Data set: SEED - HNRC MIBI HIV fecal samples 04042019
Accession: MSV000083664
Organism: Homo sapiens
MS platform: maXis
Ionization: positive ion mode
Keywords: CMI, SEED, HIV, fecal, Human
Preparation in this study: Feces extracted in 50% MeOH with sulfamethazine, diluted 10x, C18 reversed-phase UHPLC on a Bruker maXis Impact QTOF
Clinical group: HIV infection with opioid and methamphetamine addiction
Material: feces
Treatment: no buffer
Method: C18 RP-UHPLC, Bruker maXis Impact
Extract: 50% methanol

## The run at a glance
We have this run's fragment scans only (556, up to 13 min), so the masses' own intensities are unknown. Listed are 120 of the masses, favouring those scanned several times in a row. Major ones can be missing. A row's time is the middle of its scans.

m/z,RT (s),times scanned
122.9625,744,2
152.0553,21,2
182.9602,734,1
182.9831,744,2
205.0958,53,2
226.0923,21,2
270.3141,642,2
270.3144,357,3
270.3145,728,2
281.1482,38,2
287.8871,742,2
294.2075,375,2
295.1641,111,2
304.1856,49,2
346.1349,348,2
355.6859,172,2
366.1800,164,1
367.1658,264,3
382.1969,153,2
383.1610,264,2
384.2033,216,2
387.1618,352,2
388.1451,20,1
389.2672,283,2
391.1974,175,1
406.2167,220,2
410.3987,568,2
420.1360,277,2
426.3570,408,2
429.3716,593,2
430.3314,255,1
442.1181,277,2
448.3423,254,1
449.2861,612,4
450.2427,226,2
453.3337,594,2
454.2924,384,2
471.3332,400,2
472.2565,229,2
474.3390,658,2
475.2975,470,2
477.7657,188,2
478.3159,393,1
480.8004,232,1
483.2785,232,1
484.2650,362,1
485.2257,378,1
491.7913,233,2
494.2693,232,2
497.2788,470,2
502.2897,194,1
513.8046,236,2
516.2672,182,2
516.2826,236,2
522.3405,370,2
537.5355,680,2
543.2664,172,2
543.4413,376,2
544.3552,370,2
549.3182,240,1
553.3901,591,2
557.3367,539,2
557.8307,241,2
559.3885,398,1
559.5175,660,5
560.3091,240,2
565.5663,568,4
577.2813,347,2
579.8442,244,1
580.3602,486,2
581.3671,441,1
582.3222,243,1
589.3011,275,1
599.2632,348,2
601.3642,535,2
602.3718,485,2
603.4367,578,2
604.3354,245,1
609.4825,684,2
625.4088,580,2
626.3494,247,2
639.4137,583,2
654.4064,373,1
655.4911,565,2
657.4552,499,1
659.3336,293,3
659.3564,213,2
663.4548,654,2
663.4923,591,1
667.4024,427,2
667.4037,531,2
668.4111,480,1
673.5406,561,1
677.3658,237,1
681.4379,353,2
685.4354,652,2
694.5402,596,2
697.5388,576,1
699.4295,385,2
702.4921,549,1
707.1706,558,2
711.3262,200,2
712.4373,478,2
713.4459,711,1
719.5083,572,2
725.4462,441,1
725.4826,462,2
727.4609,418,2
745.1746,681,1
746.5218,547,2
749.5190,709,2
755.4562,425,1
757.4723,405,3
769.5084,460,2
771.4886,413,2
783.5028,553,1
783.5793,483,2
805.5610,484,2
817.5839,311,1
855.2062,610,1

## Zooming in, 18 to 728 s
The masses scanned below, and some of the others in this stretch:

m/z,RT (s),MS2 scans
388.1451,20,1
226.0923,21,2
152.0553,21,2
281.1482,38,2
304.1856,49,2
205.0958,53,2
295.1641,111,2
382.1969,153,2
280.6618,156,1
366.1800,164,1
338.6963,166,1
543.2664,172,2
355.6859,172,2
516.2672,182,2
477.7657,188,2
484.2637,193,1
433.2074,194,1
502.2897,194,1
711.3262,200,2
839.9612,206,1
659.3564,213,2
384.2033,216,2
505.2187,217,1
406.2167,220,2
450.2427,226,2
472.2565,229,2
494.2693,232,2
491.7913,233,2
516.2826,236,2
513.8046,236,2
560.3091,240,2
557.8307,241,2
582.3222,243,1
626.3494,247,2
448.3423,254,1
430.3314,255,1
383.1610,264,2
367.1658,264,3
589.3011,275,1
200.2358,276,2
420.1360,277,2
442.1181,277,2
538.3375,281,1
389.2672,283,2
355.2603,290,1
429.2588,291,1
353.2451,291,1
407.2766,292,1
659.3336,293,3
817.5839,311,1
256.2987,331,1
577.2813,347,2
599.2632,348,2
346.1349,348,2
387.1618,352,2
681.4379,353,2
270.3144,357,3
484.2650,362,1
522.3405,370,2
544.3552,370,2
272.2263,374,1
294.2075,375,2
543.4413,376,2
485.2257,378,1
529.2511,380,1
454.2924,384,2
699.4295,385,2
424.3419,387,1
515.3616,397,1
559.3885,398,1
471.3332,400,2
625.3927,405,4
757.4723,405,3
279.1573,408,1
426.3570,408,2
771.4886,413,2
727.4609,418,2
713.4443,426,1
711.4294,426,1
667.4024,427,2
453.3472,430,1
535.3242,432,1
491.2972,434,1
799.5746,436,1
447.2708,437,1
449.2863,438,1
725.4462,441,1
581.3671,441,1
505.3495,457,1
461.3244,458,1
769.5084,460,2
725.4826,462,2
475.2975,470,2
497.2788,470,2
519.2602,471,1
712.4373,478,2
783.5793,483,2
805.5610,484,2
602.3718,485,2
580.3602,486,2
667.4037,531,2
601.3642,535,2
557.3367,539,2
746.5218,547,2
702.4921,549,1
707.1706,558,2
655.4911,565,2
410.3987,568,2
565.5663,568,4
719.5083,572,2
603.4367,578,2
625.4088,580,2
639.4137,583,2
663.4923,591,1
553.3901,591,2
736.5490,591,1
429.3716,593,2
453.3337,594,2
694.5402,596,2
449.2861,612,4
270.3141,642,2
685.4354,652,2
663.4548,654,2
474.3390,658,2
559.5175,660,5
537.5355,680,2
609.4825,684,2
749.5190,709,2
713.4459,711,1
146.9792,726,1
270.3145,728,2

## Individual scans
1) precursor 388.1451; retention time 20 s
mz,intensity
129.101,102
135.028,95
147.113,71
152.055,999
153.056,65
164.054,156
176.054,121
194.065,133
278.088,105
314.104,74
Ion formula probably C14H22N5O8+. Confidence 0.53.
Peak assignments: 314.104 = C11H16N5O6+ loss of C3H6O2 | 278.088 = C11H12N5O4+ | 147.113 = C6H15N2O2+ | 129.101 = C6H13N2O+

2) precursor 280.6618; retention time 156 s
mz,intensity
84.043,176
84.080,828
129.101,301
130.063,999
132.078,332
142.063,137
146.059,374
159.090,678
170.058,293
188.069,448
No confident formula. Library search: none.

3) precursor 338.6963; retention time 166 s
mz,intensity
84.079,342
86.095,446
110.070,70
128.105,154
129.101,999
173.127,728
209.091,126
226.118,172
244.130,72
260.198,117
By mass alone: 86.095 C5H12N+, 84.079 C5H10N+. Possible markers: 86.095 (leucine or isoleucine immonium), 84.079 (lysine or pipecolate immonium). No confident formula. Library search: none.

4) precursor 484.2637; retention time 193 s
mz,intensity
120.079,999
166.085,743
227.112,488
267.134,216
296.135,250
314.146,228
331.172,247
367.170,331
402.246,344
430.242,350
Tentative formulas, best first: C21H43NO9P+, score 0.12. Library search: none.

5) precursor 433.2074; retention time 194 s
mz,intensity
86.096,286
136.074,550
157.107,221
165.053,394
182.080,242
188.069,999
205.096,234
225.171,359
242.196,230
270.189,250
[M+H]+ of C21H28N4O6; a weak lead is CC(C)CC(N)C(=O)NC(CC(=O)O)C(=O)NC(Cc1c[nH]c2ccccc12)C(=O)O or something close to it. Confidence 0.51.
Peak assignments: 205.096 = C11H13N2O2+ | 188.069 = C11H10NO2+ | 182.080 = C9H12NO3+ | 165.053 = C9H9O3+ | 157.107 = C6H13N4O+ | 136.074 = C8H10NO+ | 86.096 = C5H12N+
Candidates for C21H28N4O6 [M+H]+, with the chance of each: CC(C)CC(N)C(=O)NC(CC(=O)O)C(=O)NC(Cc1c[nH]c2ccccc12)C(=O)O (12%) | CCC(C)C(N)C(=O)NC(CC(=O)O)C(=O)NC(Cc1c[nH]c2ccccc12)C(=O)O (7%) | something else (81%)

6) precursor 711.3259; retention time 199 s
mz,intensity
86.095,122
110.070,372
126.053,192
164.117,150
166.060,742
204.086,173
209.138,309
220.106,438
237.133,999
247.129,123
By mass alone: 86.095 C5H12N+. No confident formula. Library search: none.

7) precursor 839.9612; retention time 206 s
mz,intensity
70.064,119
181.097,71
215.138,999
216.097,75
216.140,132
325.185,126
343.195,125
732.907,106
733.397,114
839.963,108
By mass alone: 70.064 C4H8N+. No confident formula. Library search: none.

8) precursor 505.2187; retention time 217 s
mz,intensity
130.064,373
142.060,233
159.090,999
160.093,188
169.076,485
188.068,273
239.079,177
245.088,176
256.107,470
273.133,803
[M+H]+ of C26H28N6O5; a weak lead is NC(=O)CC(N)C(=O)NC(Cc1c[nH]c2ccccc12)C(=O)NC(Cc1c[nH]c2ccccc12)C(=O)O or something close to it. Confidence 0.54. Likely class: Polypeptides.
Peak assignments: 273.133 = C14H17N4O2+ | 256.107 = C14H14N3O2+ | 239.079 = C14H11N2O2+ | 188.068 = C11H10NO2+ | 169.076 = C11H9N2+ | 159.090 = C10H11N2+ | 142.060 = C5H8N3O2+ | 130.064 = C9H8N+

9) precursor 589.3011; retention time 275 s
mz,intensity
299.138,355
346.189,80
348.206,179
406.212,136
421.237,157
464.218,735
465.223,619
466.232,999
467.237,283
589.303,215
Ion C33H41N4O6+, likely [M+H]+ of C33H40N4O6; structure open. Confidence 0.86. Likely class: Tetrapyrroles and derivatives.
Peak assignments: 589.303 = C33H41N4O6+ precursor | 465.223 = C28H33O6+ | 346.189 = C22H24N3O+
Candidates for C33H40N4O6 [M+H]+, with the chance of each: CC=C1C(=CC2=NC(=Cc3[nH]c(CC4NC(=O)C(CC)=C4C)c(C)c3CCC(=O)O)C(CCC(=O)O)=C2C)NC(=O)C1C (in silico) (13%) | something else (87%)

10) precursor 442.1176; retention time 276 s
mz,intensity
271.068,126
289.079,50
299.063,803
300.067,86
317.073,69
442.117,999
[M+Na]+ of C20H19F2N3O5, probably Dolutegravir, CC1CCOC2Cn3cc(C(=O)NCc4ccc(F)cc4F)c(=O)c(O)c3C(=O)N12. Confidence 0.87. Likely class: Pyridines and derivatives.
Candidates for C20H19F2N3O5 [M+Na]+, with the chance of each: Dolutegravir, CC1CCOC2Cn3cc(C(=O)NCc4ccc(F)cc4F)c(=O)c(O)c3C(=O)N12 (87%) | something else (13%)

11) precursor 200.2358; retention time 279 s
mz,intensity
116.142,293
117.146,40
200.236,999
Ion formula C13H30N+; adduct and structure open. Confidence 1.00. Likely class: Organonitrogen compounds.
Peak assignments: 200.236 = C13H30N+ precursor | 116.142 = C7H18N+ loss of C6H12

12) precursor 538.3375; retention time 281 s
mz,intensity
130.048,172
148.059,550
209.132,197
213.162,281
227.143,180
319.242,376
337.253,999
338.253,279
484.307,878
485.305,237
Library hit: Glu-CA; C29H47NO8; [M+H]+; CC(CCC(=O)NC(CCC(=O)O)C(=O)O)C1CCC2C3C(O)CC4CC(O)CCC4(C)C3CC(O)C12C.
Peak assignments: 485.305 = C26H45O8+ loss of C3H3N | 338.253 = C16H36NO6+ | 337.253 = C17H37O6+ | 319.242 = C17H35O5+ | 213.162 = C16H21+ | 209.132 = C16H17+ | 148.059 = C5H10NO4+ (*NC(CCC(=O)O)C(=O)O) | 130.048 = C5H8NO3+

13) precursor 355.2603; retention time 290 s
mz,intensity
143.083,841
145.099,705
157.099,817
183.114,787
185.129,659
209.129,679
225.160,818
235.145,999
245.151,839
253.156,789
Ion formula C24H35O2+; adduct and structure open. May be an in-source fragment. Confidence 0.92.
Peak assignments: 253.156 = C18H21O+ | 245.151 = C16H21O2+ | 225.160 = C17H21+ | 209.129 = C16H17+ | 185.129 = C14H17+ | 183.114 = C14H15+ | 157.099 = C12H13+ | 145.099 = C11H13+ | 143.083 = C11H11+

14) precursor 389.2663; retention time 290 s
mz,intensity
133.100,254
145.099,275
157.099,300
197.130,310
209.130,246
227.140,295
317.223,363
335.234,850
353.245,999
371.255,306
[M+H-H2O]+ of C24H38O5, probably 7-Ketodeoxycholic acid, CC(CCC(=O)O)C1CCC2C3C(=O)CC4CC(O)CCC4(C)C3CC(O)C12C. Confidence 0.74.
Peak assignments: 371.255 = C24H35O3+ loss of H2O | 353.245 = C24H33O2+ loss of 2 H2O | 335.234 = C24H31O+ loss of 3 H2O | 317.223 = C24H29+ | 227.140 = C16H19O+ | 209.130 = C16H17+ | 197.130 = C15H17+ | 157.099 = C12H13+ | 145.099 = C11H13+ | 133.100 = C10H13+
Candidates, with the chance of each: 7-Ketodeoxycholic acid, CC(CCC(=O)O)C1CCC2C3C(=O)CC4CC(O)CCC4(C)C3CC(O)C12C as [M+H-H2O]+ (74%) | 9(11),(5beta)-Cholenic acid-3alpha-ol-12-one, CC(CCC(=O)O)C1CCC2C3CCC4CC(O)CCC4(C)C3=CC(=O)C12C as [M+H]+ (4%) | something else (22%)

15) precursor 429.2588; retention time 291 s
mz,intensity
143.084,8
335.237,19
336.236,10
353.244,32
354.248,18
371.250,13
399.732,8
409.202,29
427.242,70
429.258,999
Ion formula C24H38NaO5+; adduct and structure open. Confidence 1.00. Likely class: Steroids and steroid derivatives.
Peak assignments: 429.258 = C24H38NaO5+ precursor | 371.250 = C22H36NaO3+ loss of C2H2O2 | 335.237 = C24H31O+ | 143.084 = C11H11+

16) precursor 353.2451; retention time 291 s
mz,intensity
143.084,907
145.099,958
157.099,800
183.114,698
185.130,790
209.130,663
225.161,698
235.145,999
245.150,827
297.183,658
Ion formula C24H33O2+; adduct and structure open. Confidence 1.00. Likely class: Steroids and steroid derivatives. May be an in-source fragment.
Peak assignments: 297.183 = C20H25O2+ loss of C4H8 | 245.150 = C16H21O2+ | 235.145 = C18H19+ | 225.161 = C17H21+ | 209.130 = C16H17+ | 185.130 = C14H17+ | 183.114 = C14H15+ | 157.099 = C12H13+ | 145.099 = C11H13+ | 143.084 = C11H11+

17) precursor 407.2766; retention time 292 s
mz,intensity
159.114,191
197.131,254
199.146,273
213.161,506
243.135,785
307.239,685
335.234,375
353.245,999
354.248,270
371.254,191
[M+H]+, C24H38O5, CC(CCC(=O)O)C1CCC2C3C(O)CC4CC(O)CCC4(C)C3CC(=O)C12C, 3-alpha-7-beta-12-keto [level 2].
Peak assignments: 371.254 = C24H35O3+ loss of 2 H2O | 353.245 = C24H33O2+ loss of 3 H2O | 335.234 = C24H31O+ | 307.239 = C23H31+ | 213.161 = C16H21+ | 199.146 = C15H19+ | 197.131 = C15H17+ | 159.114 = C12H15+

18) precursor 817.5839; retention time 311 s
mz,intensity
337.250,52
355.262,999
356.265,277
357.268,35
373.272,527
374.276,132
Ion formula C48H81O10+; adduct and structure open. Confidence 1.00. Likely class: Steroids and steroid derivatives.
Peak assignments: 373.272 = C24H37O3+ | 355.262 = C24H35O2+ | 337.250 = C24H33O+

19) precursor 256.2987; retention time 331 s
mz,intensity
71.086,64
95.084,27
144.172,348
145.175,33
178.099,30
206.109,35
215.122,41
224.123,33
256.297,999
Ion formula C17H38N+; adduct and structure open. Confidence 0.94.
Peak assignments: 256.297 = C17H38N+ precursor | 144.172 = C9H22N+ | 71.086 = C5H11+

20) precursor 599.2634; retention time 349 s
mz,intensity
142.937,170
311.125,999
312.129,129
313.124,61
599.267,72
Ion formula probably C34H37N4O6+. The selected precursor is its M+2 isotope peak. Confidence 0.65.

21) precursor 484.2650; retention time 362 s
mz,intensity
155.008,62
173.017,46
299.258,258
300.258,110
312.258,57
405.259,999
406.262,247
Probably LPS 15:0, C21H42NO9P, as [M+H]+. Confidence 0.84.
Peak assignments: 299.258 = C18H35O3+ | 155.008 = C3H8O5P+

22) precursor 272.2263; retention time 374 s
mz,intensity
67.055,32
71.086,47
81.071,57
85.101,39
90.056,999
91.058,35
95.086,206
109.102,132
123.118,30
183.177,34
No confident formula. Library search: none.

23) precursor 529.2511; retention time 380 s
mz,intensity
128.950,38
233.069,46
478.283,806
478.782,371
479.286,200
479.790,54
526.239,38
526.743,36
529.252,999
Ion formula C24H43NaO9P+; adduct and structure open. Another ion of the same compound would help confirm this. Some main peaks are unassigned, so the spectrum may be mixed.

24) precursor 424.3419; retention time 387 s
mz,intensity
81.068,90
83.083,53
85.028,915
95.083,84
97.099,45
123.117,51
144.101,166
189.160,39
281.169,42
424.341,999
Ion formula C25H46NO4+; adduct and structure open. Confidence 1.00.
Peak assignments: 424.341 = C25H46NO4+ precursor | 281.169 = C16H25O4+ | 189.160 = C14H21+ | 144.101 = C7H14NO2+ | 123.117 = C9H15+ | 85.028 = C4H5O2+ | 81.068 = C6H9+

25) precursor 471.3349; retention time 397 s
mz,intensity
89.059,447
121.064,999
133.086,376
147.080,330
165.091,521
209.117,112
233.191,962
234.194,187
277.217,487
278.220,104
Tentatively CC(C)(C)CC(C)(C)c1ccc(OCCOCCOCCOCCOCCOCCO)cc1 (C26H46O7, [M+H]+). This scan alone may not settle the call. Confidence 0.52.
Peak assignments: 209.117 = C12H17O3+ | 165.091 = C10H13O2+ | 147.080 = C10H11O+ | 121.064 = C8H9O+
Candidates for C26H46O7 [M+H]+, with the chance of each: CC(C)(C)CC(C)(C)c1ccc(OCCOCCOCCOCCOCCOCCO)cc1 (52%) | something else (48%)

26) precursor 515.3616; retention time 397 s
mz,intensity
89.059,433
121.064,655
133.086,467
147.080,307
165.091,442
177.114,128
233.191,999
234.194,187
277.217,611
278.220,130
Ion formula probably C28H51O8+. This scan alone may not settle the call. Confidence 0.77.
Peak assignments: 165.091 = C10H13O2+ | 147.080 = C10H11O+ | 121.064 = C8H9O+

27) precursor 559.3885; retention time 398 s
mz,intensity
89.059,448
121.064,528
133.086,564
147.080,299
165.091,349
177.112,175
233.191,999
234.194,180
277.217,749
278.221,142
Ion formula probably C30H55O9+. Another ion of the same compound would help confirm this. Confidence 0.79.
Peak assignments: 165.091 = C10H13O2+ | 147.080 = C10H11O+ | 133.086 = C6H13O3+ | 121.064 = C8H9O+ | 89.059 = C4H9O2+

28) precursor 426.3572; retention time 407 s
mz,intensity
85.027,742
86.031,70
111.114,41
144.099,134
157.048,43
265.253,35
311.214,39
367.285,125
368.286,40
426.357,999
Level 3: CAR 18:1 | C25H47NO4 | [M+H]+.
Peak assignments: 426.357 = C25H48NO4+ precursor | 265.253 = C18H33O+ | 157.048 = C7H9O4+ | 144.099 = C7H14NO2+ | 111.114 = C8H15+ | 85.027 = C4H5O2+

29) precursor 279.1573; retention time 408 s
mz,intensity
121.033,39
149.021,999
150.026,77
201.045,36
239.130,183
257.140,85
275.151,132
Ion C16H23O4+, likely [M+H]+ of C16H22O4; structure open. This scan alone may not settle the call. Confidence 0.76.
Peak assignments: 149.021 = C8H5O3+
Candidates for C16H22O4 [M+H]+, with the chance of each: Dibutyl phthalate, CCCCOC(=O)c1ccccc1C(=O)OCCCC (37%) | Diisobutyl phthalate, CC(C)COC(=O)c1ccccc1C(=O)OCC(C)C (9%) | Octyl hydrogen phthalate, CCCCCCCCOC(=O)c1ccccc1C(=O)O (3%) | something else (51%)

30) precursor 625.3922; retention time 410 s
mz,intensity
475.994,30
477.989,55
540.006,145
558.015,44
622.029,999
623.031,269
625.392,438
Ion formula C32H58NaO10+; adduct and structure open. Another ion of the same compound would help confirm this. Some main peaks are unassigned, so the spectrum may be mixed.

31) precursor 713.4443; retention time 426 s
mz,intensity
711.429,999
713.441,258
Ion formula probably C36H66NaO12+. Another ion of the same compound would help confirm this.

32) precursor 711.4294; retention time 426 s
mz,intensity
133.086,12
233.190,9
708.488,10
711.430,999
Ion C36H64NaO12+, likely [M+Na]+ of C36H64O12; structure open. Another ion of the same compound would help confirm this. Confidence 0.91.
Peak assignments: 711.430 = C36H64NaO12+ precursor | 233.190 = C16H25O+ | 133.086 = C6H13O3+

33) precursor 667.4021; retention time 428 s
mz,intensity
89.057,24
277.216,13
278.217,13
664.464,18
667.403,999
[M+Na]+ of C34H60O11; a weak lead is CCCCCCCCc1ccc(OCCOCCOCCOCCOCCOCCOCCOCCOCCOC(C)=O)cc1 or something close to it. Another ion of the same compound would help confirm this. Confidence 0.51.
Peak assignments: 667.403 = C34H60NaO11+ precursor | 277.216 = C18H29O2+ | 89.057 = C4H9O2+

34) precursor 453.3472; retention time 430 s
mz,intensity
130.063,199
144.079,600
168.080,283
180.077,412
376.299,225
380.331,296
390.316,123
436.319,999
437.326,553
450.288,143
Mass differences fit NH3 to 436.319. Tentative formulas, best first: C29H45N2O2+, score 0.79. Under C29H45N2O2+: assigned product ions: 436.319 C29H42NO2+, 390.316 C28H40N+, 380.331 C27H42N+, 376.299 C27H38N+, 180.077 C13H10N+, 168.080 C12H10N+, 144.079 C10H10N+, 130.063 C9H8N+. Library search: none.

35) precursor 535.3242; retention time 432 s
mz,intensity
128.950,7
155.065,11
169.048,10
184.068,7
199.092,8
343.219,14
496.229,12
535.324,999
Ion formula C28H48NaO8+; adduct and structure open. This scan alone may not settle the call. Confidence 0.93.
Peak assignments: 535.324 = C28H48NaO8+ precursor | 343.219 = C20H32NaO3+ | 199.092 = C8H16NaO4+ | 169.048 = C8H9O4+ | 155.065 = C6H12NaO3+

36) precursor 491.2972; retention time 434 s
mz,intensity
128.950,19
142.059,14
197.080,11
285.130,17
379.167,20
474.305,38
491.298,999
Ion formula probably C26H44NaO7+. This scan alone may not settle the call. Confidence 0.89.
Peak assignments: 491.298 = C26H44NaO7+ precursor | 379.167 = C18H28NaO7+ | 197.080 = C10H13O4+

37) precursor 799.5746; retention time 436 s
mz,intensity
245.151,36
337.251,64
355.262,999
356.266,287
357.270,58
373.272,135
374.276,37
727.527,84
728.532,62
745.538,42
[M+H]+ of C48H78O9; a weak lead is CC(CCC(=O)OC1CCC2(C)C(C1)CC(O)C1C2CC(O)C2(C)C(C(C)CCC(=O)O)CCC12)C1CCC2C3C(O)CC4CC(O)CCC4(C)C3CC(O)C12C or something close to it. Confidence 0.51.
Peak assignments: 745.538 = C48H73O6+ loss of 3 H2O | 727.527 = C48H71O5+ | 373.272 = C24H37O3+ | 355.262 = C24H35O2+ | 337.251 = C24H33O+
Candidates for C48H78O9 [M+H]+, with the chance of each: CC(CCC(=O)OC1CCC2(C)C(C1)CC(O)C1C2CC(O)C2(C)C(C(C)CCC(=O)O)CCC12)C1CCC2C3C(O)CC4CC(O)CCC4(C)C3CC(O)C12C (26%) | CC(CCC(=O)OC(=O)CCC(C)C1CCC2C3C(O)CC4CC(O)CCC4(C)C3CC(O)C12C)C1CCC2C3C(O)CC4CC(O)CCC4(C)C3CC(O)C12C (26%) | something else (48%)

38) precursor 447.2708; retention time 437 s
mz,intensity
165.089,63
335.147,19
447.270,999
Ion C24H40NaO6+, likely [M+Na]+ of C24H40O6; structure open. This scan alone may not settle the call. Confidence 0.88.
Peak assignments: 447.270 = C24H40NaO6+ precursor | 165.089 = C10H13O2+

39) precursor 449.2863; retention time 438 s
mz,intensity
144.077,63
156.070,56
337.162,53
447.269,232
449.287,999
Ion formula C24H42NaO6+; adduct and structure open. Another ion of the same compound would help confirm this.

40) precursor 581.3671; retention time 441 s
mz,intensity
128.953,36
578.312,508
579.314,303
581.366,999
Ion formula C30H54NaO9+; adduct and structure open. Another ion of the same compound would help confirm this.

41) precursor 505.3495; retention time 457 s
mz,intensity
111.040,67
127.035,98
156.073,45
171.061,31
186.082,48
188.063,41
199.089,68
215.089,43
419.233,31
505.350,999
Ion C28H50NaO6+, likely [M+Na]+ of C28H50O6; structure open. Confidence 0.72.
Peak assignments: 505.350 = C28H50NaO6+ precursor | 419.233 = C22H36NaO6+ loss of C6H14 | 215.089 = C10H15O5+ | 171.061 = C6H12NaO4+ | 127.035 = C4H8NaO3+ | 111.040 = C4H8NaO2+

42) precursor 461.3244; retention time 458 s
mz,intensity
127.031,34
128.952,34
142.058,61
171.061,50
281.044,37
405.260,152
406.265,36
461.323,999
Ion C26H46NaO5+, likely [M+Na]+ of C26H46O5; structure open. Confidence 0.82. Likely class: Benzene and substituted derivatives. This scan alone may not settle the call.
Peak assignments: 461.323 = C26H46NaO5+ precursor | 405.260 = C22H38NaO5+ loss of C4H8 | 171.061 = C6H12NaO4+

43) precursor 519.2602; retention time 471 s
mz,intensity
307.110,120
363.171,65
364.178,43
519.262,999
Ion formula probably C32H36N2NaO3+. Another ion of the same compound would help confirm this. Confidence 0.78.
Peak assignments: 519.262 = C32H36N2NaO3+ precursor | 307.110 = C23H15O+

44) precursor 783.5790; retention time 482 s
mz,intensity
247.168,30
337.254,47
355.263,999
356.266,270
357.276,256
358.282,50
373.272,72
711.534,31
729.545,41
[M+H]+ of C48H78O8; a weak lead is CC(CCC(=O)O)C1CCC2C3C(O)CC4CC(OC(=O)CCC(C)C5CCC6C7C(O)CC8CC(O)CCC8(C)C7CC(O)C56C)CCC4(C)C3CCC12C or something close to it. Confidence 0.51.
Peak assignments: 729.545 = C48H73O5+ loss of 3 H2O | 373.272 = C24H37O3+ | 357.276 = C24H37O2+ | 355.263 = C24H35O2+ | 337.254 = C17H37O6+
Candidates for C48H78O8 [M+H]+, with the chance of each: CC(CCC(=O)O)C1CCC2C3C(O)CC4CC(OC(=O)CCC(C)C5CCC6C7C(O)CC8CC(O)CCC8(C)C7CC(O)C56C)CCC4(C)C3CCC12C (41%) | CC(CCC(=O)OC1CCC2(C)C(C1)CC(O)C1C2CC(O)C2(C)C(C(C)CCC(=O)O)CCC12)C1CCC2C3CCC4CC(O)CCC4(C)C3CC(O)C12C (12%) | CC(CCC(=O)OC1CCC2(C)C(C1)CC(O)C1C2CC(O)C2(C)C(C(C)CCC(=O)O)CCC12)C1CCC2C3C(O)CC4CC(O)CCC4(C)C3CCC12C (7%) | something else (40%)

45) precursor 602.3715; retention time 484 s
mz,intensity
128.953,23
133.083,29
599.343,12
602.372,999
Ion formula probably C27H56NO13+. This scan alone may not settle the call.

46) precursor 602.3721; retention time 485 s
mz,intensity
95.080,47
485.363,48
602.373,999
Ion formula probably C27H56NO13+. This scan alone may not settle the call.

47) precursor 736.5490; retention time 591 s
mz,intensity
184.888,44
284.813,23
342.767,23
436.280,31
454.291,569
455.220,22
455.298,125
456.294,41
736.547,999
Ion C44H75NNaO6+, likely [M+Na]+ of C44H75NO6; structure open. Confidence 0.96.
Peak assignments: 736.547 = C44H75NNaO6+ precursor | 436.280 = C26H39NNaO3+
Candidates for C44H75NO6 [M+Na]+, with the chance of each: CCCCCCCCC=CCCCCCCCC(=O)OC1CCC2(C)C(CCC3C2CC(O)C2(C)C(C(C)CCC(=O)NCC(=O)O)CCC32)C1 (in silico) (8%) | CCCCCCCCC=CCCCCCCCC(=O)OC1CC2C(CCC3CC(O)CCC32C)C2CCC(C(C)CCC(=O)NCC(=O)O)C12C (in silico) (5%) | CCCCCCCCC=CCCCCCCCC(=O)OC1CC2CC(O)CCC2(C)C2CCC3(C)C(C(C)CCC(=O)NCC(=O)O)CCC3C12 (in silico) (3%) | something else (84%)

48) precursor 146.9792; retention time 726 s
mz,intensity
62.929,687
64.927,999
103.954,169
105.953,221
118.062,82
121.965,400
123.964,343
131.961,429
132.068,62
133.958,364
Likely inorganic or metal-containing ion. Confidence 0.80.

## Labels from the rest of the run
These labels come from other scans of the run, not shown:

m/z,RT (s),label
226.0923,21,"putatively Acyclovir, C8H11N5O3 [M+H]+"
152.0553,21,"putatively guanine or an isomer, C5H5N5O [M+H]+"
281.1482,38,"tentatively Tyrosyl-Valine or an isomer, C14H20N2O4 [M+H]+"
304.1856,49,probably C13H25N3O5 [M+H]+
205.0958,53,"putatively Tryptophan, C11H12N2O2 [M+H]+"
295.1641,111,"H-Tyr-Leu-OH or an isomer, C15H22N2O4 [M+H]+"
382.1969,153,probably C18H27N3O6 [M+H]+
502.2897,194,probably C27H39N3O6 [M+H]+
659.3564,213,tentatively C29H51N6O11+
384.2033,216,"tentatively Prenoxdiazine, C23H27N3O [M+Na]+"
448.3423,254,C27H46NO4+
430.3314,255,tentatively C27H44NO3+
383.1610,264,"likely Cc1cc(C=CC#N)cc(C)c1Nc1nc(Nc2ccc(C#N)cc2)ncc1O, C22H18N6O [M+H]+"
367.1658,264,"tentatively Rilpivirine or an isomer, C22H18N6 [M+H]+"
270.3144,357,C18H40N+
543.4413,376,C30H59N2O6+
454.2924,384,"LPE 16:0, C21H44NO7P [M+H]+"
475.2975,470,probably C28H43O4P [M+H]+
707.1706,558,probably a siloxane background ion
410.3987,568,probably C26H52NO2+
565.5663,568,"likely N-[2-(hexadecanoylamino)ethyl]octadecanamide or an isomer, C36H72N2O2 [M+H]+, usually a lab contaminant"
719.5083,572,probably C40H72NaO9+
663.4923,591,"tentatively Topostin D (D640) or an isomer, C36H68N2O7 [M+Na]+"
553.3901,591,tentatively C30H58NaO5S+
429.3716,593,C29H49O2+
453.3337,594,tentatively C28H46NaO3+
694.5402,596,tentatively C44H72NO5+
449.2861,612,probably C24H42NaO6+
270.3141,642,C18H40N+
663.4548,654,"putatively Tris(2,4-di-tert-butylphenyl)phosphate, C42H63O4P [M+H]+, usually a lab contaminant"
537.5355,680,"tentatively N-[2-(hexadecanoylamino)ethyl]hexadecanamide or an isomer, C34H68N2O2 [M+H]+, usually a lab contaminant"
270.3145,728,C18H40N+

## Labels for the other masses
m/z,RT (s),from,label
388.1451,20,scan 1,tentatively C14H22N5O8+
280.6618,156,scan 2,unassigned
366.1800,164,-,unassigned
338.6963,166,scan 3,unassigned
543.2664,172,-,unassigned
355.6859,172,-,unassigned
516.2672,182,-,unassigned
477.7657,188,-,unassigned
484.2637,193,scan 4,unassigned
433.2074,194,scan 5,"tentatively CC(C)CC(N)C(=O)NC(CC(=O)O)C(=O)NC(Cc1c[nH]c2ccccc12)C(=O)O or an isomer, C21H28N4O6 [M+H]+"
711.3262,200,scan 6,unassigned
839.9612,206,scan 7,unassigned
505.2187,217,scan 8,"tentatively NC(=O)CC(N)C(=O)NC(Cc1c[nH]c2ccccc12)C(=O)NC(Cc1c[nH]c2ccccc12)C(=O)O or an isomer, C26H28N6O5 [M+H]+"
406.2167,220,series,"probably an ethoxylated polymer, in a series with steps of C2H4O"
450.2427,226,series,"probably an ethoxylated polymer, in a series with steps of C2H4O"
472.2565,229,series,"probably an ethoxylated polymer, in a series with steps of C2H4O"
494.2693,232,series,"probably an ethoxylated polymer, in a series with steps of C2H4O"
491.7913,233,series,"probably an ethoxylated polymer, in a series with steps of C2H4O"
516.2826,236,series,"probably an ethoxylated polymer, in a series with steps of C2H4O"
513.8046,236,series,"probably an ethoxylated polymer, in a series with steps of C2H4O"
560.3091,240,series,"probably an ethoxylated polymer, in a series with steps of C2H4O"
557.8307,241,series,"probably an ethoxylated polymer, in a series with steps of C2H4O"
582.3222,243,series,"probably an ethoxylated polymer, in a series with steps of C2H4O"
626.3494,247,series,"probably an ethoxylated polymer, in a series with steps of C2H4O"
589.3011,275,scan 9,probably C33H40N4O6 [M+H]+
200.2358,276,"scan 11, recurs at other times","C13H30N+ (perhaps background, or a peak's tail)"
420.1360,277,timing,probably [M+H]+ of the molecule that gives 442.1181 (likely Dolutegravir)
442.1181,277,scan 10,"likely Dolutegravir, C20H19F2N3O5 [M+Na]+"
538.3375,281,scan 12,"putatively Glu-CA, C29H47NO8 [M+H]+"
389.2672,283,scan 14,"likely 7-Ketodeoxycholic acid, C24H38O5 [M+H-H2O]+"
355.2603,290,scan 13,C24H35O2+
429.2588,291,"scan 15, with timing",probably [M+Na]+ of the molecule that gives 407.2766 (putatively 3-alpha-7-beta-12-keto)
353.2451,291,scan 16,C24H33O2+
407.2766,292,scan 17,"putatively 3-alpha-7-beta-12-keto, C24H38O5 [M+H]+"
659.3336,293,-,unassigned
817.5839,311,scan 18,C48H81O10+
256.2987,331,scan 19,C17H38N+
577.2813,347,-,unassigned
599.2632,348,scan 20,perhaps an isotope peak of C34H37N4O6+
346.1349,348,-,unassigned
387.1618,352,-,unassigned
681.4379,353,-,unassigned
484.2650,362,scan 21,"likely LPS 15:0, C21H42NO9P [M+H]+"
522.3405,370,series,"probably an ethoxylated polymer, in a series with steps of C2H4O"
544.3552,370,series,"probably an ethoxylated polymer, in a series with steps of C2H4O"
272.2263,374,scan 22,unassigned
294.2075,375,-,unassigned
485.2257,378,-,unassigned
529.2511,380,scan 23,probably C24H43NaO9P+ (the spectrum may be mixed)
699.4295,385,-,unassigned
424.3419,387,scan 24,C25H46NO4+
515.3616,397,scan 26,tentatively C28H51O8+
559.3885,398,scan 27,tentatively C30H55O9+
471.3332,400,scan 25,"tentatively CC(C)(C)CC(C)(C)c1ccc(OCCOCCOCCOCCOCCOCCO)cc1, C26H46O7 [M+H]+, usually a lab contaminant"
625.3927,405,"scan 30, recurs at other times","probably C32H58NaO10+ (the spectrum may be mixed) (perhaps background, or a peak's tail)"
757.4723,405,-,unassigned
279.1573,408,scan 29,probably C16H22O4 [M+H]+
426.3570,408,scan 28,"CAR 18:1, C25H47NO4 [M+H]+"
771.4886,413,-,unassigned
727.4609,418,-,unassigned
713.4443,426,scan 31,tentatively C36H66NaO12+
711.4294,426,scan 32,probably C36H64O12 [M+Na]+
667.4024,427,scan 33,"tentatively CCCCCCCCc1ccc(OCCOCCOCCOCCOCCOCCOCCOCCOCCOC(C)=O)cc1 or an isomer, C34H60O11 [M+Na]+, usually a lab contaminant"
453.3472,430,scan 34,unassigned
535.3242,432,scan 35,probably C28H48NaO8+
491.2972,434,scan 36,tentatively C26H44NaO7+
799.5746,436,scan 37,"tentatively CC(CCC(=O)OC1CCC2(C)C(C1)CC(O)C1C2CC(O)C2(C)C(C(C)CCC(=O)O)CCC12)C1CCC2C3C(O)CC4CC(O)CCC4(C)C3CC(O)C12C or an isomer, C48H78O9 [M+H]+"
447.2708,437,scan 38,probably C24H40O6 [M+Na]+
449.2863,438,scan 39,probably C24H42NaO6+
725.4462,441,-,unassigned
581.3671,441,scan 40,probably C30H54NaO9+
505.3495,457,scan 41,probably C28H50O6 [M+Na]+
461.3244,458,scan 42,probably C26H46O5 [M+Na]+
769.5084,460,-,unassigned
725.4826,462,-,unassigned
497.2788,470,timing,probably [M+Na]+ of the molecule that gives 475.2975 (C28H43O4P)
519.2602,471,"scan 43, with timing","tentatively C32H36N2NaO3+, though it may just be [M+2Na-H]+ of the molecule that gives 475.2975 (C28H43O4P)"
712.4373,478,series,"probably an ethoxylated polymer, in a series with steps of C2H4O"
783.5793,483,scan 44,"tentatively CC(CCC(=O)O)C1CCC2C3C(O)CC4CC(OC(=O)CCC(C)C5CCC6C7C(O)CC8CC(O)CCC8(C)C7CC(O)C56C)CCC4(C)C3CCC12C or an isomer, C48H78O8 [M+H]+"
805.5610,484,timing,probably [M+Na]+ of the molecule that gives 783.5793 (C48H78O8)
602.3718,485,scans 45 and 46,"tentatively C27H56NO13+, in a PEG-type series, so probably a contaminant"
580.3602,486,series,"probably an ethoxylated polymer, in a series with steps of C2H4O"
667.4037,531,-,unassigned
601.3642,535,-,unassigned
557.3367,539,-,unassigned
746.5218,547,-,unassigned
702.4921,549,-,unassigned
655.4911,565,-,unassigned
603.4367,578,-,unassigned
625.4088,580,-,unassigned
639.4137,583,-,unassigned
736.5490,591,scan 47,probably C44H75NO6 [M+Na]+
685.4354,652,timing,"probably [M+Na]+ of the molecule that gives 663.4548 (putatively Tris(2,4-di-tert-butylphenyl)phosphate), usually a lab contaminant"
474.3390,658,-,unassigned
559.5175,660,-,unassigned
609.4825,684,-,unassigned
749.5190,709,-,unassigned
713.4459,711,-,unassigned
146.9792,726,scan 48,probably an inorganic or metal-containing ion

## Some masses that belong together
- At 277 s, 2 masses probably come from one molecule, likely Dolutegravir (C20H19F2N3O5): 442.1181 [M+Na]+ and 420.1360 [M+H]+.
- At 292 s, 2 masses probably come from one molecule, putatively 3-alpha-7-beta-12-keto (C24H38O5): 407.2766 [M+H]+ and 429.2588 [M+Na]+.
- At 470 s, 2 masses probably come from one molecule, C28H43O4P: 475.2975 [M+H]+ and 497.2788 [M+Na]+.
- At 483 s, 2 masses probably come from one molecule, tentatively CC(CCC(=O)O)C1CCC2C3C(O)CC4CC(OC(=O)CCC(C)C5CCC6C7C(O)CC8CC(O)CCC8(C)C7CC(O)C56C)CCC4(C)C3CCC12C or an isomer (C48H78O8): 783.5793 [M+H]+ and 805.5610 [M+Na]+.
- At 654 s, 2 masses probably come from one molecule, putatively Tris(2,4-di-tert-butylphenyl)phosphate (C42H63O4P), usually a lab contaminant: 663.4548 [M+H]+ and 685.4354 [M+Na]+.